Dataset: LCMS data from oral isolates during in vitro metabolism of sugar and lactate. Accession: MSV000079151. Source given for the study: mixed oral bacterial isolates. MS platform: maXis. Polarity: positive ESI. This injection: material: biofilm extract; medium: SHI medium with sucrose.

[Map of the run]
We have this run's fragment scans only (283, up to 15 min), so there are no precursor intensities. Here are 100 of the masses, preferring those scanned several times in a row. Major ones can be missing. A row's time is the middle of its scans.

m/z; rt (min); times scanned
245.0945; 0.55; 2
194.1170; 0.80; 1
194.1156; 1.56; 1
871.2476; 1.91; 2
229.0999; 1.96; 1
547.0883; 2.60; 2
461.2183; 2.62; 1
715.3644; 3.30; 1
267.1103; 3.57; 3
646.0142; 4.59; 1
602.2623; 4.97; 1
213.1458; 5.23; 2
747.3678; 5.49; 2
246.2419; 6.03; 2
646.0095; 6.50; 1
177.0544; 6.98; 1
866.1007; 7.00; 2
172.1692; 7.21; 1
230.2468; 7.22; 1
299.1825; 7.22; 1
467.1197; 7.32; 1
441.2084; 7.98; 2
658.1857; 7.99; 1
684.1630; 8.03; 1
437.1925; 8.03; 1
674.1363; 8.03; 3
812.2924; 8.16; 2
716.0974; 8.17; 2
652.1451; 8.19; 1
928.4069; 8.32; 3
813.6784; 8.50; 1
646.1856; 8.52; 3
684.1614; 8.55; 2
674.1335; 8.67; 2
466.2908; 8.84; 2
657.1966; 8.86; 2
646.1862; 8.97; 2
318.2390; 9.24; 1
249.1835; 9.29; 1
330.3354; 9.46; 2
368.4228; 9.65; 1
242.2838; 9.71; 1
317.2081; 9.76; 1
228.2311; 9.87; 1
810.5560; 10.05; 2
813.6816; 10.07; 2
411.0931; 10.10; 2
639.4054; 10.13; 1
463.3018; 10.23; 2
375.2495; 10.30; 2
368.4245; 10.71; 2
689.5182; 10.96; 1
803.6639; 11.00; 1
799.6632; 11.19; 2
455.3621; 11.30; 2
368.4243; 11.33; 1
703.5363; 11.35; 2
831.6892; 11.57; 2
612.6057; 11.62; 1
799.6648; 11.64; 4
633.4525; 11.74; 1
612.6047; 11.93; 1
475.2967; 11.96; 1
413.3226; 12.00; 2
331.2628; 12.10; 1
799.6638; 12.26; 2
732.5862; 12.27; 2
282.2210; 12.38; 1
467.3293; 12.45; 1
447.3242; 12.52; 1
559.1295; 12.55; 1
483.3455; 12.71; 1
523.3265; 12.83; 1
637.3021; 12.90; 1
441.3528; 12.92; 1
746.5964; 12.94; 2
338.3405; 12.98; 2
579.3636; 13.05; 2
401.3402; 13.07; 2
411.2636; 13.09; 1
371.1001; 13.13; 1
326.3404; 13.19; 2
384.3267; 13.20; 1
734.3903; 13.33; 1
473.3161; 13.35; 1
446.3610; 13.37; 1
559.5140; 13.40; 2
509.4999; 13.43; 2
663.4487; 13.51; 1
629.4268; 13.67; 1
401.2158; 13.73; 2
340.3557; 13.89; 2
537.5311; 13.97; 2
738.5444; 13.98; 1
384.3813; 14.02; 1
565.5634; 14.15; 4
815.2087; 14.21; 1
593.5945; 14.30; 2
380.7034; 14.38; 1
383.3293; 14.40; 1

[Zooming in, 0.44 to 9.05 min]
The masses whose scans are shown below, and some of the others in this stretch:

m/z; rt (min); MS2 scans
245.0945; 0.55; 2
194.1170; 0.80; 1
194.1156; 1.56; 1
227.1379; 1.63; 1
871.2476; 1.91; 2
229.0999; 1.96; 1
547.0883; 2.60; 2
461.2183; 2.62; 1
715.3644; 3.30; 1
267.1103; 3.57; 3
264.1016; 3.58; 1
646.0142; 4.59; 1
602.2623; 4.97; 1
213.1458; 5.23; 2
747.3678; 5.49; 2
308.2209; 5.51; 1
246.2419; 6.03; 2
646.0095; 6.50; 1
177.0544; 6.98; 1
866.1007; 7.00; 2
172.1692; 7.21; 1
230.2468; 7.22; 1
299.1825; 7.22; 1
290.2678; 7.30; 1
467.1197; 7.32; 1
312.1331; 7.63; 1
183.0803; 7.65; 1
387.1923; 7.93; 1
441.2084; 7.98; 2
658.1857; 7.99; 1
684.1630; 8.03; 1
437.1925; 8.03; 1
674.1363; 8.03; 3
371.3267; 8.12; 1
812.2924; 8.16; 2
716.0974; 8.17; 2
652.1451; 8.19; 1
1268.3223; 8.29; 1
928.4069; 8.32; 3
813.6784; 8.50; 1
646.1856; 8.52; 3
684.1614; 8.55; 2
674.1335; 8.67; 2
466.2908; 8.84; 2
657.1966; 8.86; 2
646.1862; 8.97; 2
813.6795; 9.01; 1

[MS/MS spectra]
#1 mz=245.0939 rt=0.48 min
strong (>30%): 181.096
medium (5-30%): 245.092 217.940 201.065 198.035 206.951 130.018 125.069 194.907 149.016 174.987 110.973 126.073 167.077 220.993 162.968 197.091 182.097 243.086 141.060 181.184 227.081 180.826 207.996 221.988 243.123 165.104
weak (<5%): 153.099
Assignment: Ion formula probably C10H17N2O3S+. This scan alone may not settle the call.
Chance of each structure for C10H16N2O3S [M+H]+:
  Cyclo(L-Pro-OMet), C[S+]([O-])CCC1NC(=O)C2CCCN2C1=O, p=0.33
  something else, p=0.67
Peak formulas, by exact mass:
  m/z 125.069 C6H9N2O+
  m/z 149.016 C7H5N2S+
  m/z 181.096 C9H13N2O2+ loss of CH4OS
  m/z 197.091 C9H13N2O3+ loss of CH4S

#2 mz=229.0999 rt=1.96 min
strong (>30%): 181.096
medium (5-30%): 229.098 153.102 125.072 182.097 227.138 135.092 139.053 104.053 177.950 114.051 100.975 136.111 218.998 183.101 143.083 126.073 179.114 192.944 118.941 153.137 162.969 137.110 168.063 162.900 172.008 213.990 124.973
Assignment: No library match. Ranked ion formulas (unconfirmed): C13H13N2O2+ 0.09. Losses from the precursor: CH4S to 181.096. By mass alone: 125.072 C6H9N2O+.

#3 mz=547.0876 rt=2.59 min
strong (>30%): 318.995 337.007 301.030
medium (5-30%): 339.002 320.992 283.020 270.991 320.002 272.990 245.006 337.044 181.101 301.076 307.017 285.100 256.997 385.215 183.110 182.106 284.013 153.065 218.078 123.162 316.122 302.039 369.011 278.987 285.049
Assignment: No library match. Ranked ion formulas (unconfirmed): C20H23N2O14S+ 0.11.

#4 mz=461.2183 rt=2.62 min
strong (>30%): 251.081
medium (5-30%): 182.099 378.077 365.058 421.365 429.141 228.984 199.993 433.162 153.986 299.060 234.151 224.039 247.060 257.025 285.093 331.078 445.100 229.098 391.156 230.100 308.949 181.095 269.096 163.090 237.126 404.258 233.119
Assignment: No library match. No formula scored well.

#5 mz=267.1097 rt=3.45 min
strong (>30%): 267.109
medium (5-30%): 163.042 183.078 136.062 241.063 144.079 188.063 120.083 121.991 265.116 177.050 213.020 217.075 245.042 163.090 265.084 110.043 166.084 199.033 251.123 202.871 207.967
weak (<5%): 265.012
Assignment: Ion formula probably C14H16N2NaO2+. This ion alone may not settle the call.

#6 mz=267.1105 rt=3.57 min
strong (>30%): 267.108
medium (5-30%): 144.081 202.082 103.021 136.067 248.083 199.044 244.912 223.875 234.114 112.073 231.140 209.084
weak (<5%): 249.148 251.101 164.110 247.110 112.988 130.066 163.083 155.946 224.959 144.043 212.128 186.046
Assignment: Ion formula C14H16N2NaO2+; adduct and structure open. This ion alone may not settle the call.

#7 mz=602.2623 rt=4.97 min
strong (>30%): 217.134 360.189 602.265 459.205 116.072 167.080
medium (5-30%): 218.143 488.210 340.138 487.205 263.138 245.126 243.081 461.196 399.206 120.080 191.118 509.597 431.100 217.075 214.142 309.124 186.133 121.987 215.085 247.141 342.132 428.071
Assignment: Likely formula C29H39N5O7S ([M+H]+, ion C29H40N5O7S+). This scan alone may not settle the call.
Chance of each structure for C29H39N5O7S [M+H]+:
  CSCCC(NC(=O)C1CCC(=O)N1)C(=O)N1CCCC1C(=O)NC(Cc1ccccc1)C(=O)N1CCCC1C(=O)O (in silico), p=0.17
  something else, p=0.83
Peak formulas, by exact mass:
  m/z 116.072 C5H10NO2+
  m/z 120.080 C8H10N+
  m/z 191.118 C11H15N2O+
  m/z 217.134 C13H17N2O+
  m/z 218.143 C8H20N5S+
  m/z 263.138 C14H19N2O3+
  m/z 431.100 C19H19N4O6S+
  m/z 602.265 C29H40N5O7S+ (precursor)

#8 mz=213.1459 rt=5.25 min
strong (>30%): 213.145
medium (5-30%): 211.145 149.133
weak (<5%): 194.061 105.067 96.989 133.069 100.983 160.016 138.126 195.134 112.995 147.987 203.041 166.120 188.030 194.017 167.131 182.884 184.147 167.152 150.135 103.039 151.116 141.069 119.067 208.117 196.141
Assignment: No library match. No formula scored well. Losses from the precursor: H2O to 195.134.

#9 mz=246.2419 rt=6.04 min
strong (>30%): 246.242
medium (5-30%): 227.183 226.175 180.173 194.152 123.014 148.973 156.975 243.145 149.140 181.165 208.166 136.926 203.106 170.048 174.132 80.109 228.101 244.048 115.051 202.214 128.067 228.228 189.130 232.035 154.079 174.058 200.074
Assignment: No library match. No formula scored well. Losses from the precursor: H2O to 228.228.

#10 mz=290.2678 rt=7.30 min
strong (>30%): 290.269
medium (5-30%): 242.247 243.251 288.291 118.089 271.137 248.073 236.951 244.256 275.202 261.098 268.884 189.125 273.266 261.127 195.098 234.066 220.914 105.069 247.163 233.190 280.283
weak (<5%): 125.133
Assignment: Ion formula probably C16H36NO3+. This scan alone may not settle the call.

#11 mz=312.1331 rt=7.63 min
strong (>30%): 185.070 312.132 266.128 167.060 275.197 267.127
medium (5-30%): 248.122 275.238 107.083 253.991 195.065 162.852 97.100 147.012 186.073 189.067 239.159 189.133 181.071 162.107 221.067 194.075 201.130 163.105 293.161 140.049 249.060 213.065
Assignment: Likely formula C17H17N3O3 ([M+H]+, ion C17H18N3O3+). This scan alone may not settle the call.
Chance of each structure for C17H17N3O3 [M+H]+:
  CC(C)C(NC(=O)c1cc2c(cn1)[nH]c1ccccc12)C(=O)O, p=0.13
  something else, p=0.87
Peak formulas, by exact mass:
  m/z 97.100 C7H13+
  m/z 107.083 C8H11+
  m/z 140.049 C10H6N+
  m/z 167.060 C11H7N2+
  m/z 185.070 C11H9N2O+
  m/z 213.065 C12H9N2O2+ loss of C5H9NO
  m/z 266.128 C16H16N3O+ loss of CH2O2
  m/z 312.132 C17H18N3O3+ (precursor)

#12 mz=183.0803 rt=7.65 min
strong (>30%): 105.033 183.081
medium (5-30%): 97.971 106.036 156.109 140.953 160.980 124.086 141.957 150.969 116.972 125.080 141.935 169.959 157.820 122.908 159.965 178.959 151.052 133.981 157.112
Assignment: Tentatively Benzophenone, O=C(c1ccccc1)c1ccccc1 or a related isomer (C13H10O, [M+H]+).
Chance of each structure for C13H10O [M+H]+:
  Benzophenone, O=C(c1ccccc1)c1ccccc1, p=0.43
  something else, p=0.57
Peak formulas, by exact mass:
  m/z 105.033 C7H5O+ loss of C6H6
  m/z 151.052 C12H7+ loss of CH4O
  m/z 183.081 C13H11O+ (precursor)

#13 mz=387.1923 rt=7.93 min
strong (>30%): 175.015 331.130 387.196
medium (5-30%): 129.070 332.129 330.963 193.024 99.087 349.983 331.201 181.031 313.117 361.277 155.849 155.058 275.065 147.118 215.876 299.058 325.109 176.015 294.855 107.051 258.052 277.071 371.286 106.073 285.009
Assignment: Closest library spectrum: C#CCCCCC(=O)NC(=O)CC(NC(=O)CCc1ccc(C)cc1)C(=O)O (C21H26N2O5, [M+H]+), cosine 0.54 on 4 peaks; too weak to name it. Ranked ion formulas (unconfirmed): C21H27N2O5+ 0.22. Losses from the precursor: C4H8 to 331.130.

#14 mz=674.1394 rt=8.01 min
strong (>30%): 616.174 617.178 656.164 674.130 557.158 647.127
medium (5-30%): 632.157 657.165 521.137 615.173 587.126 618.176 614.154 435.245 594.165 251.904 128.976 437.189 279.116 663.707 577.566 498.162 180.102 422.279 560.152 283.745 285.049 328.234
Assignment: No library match. No formula scored well. Losses from the precursor: HCN to 647.127, HPO3 to 594.165.

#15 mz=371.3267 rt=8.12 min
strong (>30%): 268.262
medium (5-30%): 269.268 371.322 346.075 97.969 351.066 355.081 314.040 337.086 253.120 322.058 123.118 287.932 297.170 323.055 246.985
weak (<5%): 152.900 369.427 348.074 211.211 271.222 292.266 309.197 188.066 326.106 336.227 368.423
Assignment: Ion formula probably C21H43N2O3+. This scan alone may not settle the call.
Peak formulas, by exact mass:
  m/z 123.118 C9H15+
  m/z 268.262 C17H34NO+
  m/z 292.266 C19H34NO+

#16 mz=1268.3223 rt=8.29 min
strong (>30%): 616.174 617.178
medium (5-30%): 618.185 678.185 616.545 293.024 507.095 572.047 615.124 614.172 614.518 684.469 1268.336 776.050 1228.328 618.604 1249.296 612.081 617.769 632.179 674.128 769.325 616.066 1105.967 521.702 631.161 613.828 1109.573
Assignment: Ion formula probably C62H56Cl2N9O17+. Much of the strong signal is not assigned to this ion.

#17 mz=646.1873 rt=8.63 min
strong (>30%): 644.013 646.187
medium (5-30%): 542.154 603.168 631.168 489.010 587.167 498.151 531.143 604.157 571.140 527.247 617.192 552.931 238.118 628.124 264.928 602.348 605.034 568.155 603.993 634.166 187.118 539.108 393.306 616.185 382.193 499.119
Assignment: Ion formula probably C36H33KNO8+. This ion alone may not settle the call.

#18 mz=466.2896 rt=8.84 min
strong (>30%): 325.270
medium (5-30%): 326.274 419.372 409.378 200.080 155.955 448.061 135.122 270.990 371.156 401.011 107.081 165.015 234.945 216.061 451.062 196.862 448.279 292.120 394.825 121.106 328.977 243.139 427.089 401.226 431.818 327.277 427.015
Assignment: Ion formula probably C22H45NO7P+. This scan alone may not settle the call.
Peak formulas, by exact mass:
  m/z 216.061 C5H15NO6P+
  m/z 243.139 C16H19O2+
  m/z 325.270 C20H37O3+
  m/z 448.279 C22H43NO6P+ loss of H2O

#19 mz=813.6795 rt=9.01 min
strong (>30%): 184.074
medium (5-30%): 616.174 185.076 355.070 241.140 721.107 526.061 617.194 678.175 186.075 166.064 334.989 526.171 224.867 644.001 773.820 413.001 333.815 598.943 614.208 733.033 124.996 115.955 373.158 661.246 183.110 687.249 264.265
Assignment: Ion formula probably C47H94N2O6P+. This scan alone may not settle the call.

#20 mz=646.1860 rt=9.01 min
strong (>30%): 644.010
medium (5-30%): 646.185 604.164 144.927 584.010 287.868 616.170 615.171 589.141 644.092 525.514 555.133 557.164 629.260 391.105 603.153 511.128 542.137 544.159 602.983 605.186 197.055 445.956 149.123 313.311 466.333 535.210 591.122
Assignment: Ion formula probably C36H33KNO8+. This ion alone may not settle the call. Much of the strong signal is not assigned to this ion.

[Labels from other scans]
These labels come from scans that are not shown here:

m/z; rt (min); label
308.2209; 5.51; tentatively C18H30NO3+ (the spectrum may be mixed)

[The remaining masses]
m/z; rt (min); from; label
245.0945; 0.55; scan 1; tentatively C10H17N2O3S+
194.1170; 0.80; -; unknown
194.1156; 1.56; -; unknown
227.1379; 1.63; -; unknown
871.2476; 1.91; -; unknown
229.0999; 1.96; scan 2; unknown
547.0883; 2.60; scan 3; unknown
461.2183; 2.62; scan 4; unknown
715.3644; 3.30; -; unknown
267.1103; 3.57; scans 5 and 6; tentatively C14H16N2NaO2+
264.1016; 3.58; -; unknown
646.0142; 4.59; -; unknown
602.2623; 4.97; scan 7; probably C29H39N5O7S [M+H]+
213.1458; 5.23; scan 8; unknown
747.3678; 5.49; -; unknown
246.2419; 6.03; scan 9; unknown
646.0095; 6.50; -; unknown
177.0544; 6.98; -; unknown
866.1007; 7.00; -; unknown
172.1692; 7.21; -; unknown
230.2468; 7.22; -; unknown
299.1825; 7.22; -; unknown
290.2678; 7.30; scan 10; tentatively C16H36NO3+
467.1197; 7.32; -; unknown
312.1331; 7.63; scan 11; probably C17H17N3O3 [M+H]+
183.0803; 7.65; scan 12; tentatively Benzophenone or an isomer, C13H10O [M+H]+, usually a lab contaminant
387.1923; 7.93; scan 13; unknown
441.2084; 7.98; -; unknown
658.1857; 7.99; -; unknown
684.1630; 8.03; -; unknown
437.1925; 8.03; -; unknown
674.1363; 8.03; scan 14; unknown
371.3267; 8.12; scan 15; tentatively C21H43N2O3+
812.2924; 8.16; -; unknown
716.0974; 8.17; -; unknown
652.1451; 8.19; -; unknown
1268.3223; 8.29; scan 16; tentatively C62H56Cl2N9O17+ (the spectrum may be mixed)
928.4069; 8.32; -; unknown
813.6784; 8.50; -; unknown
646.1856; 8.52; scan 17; tentatively C36H33KNO8+
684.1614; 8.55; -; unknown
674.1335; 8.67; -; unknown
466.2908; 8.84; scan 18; tentatively C22H45NO7P+
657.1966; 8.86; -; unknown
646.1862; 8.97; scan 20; tentatively C36H33KNO8+ (the spectrum may be mixed)
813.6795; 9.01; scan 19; tentatively C47H94N2O6P+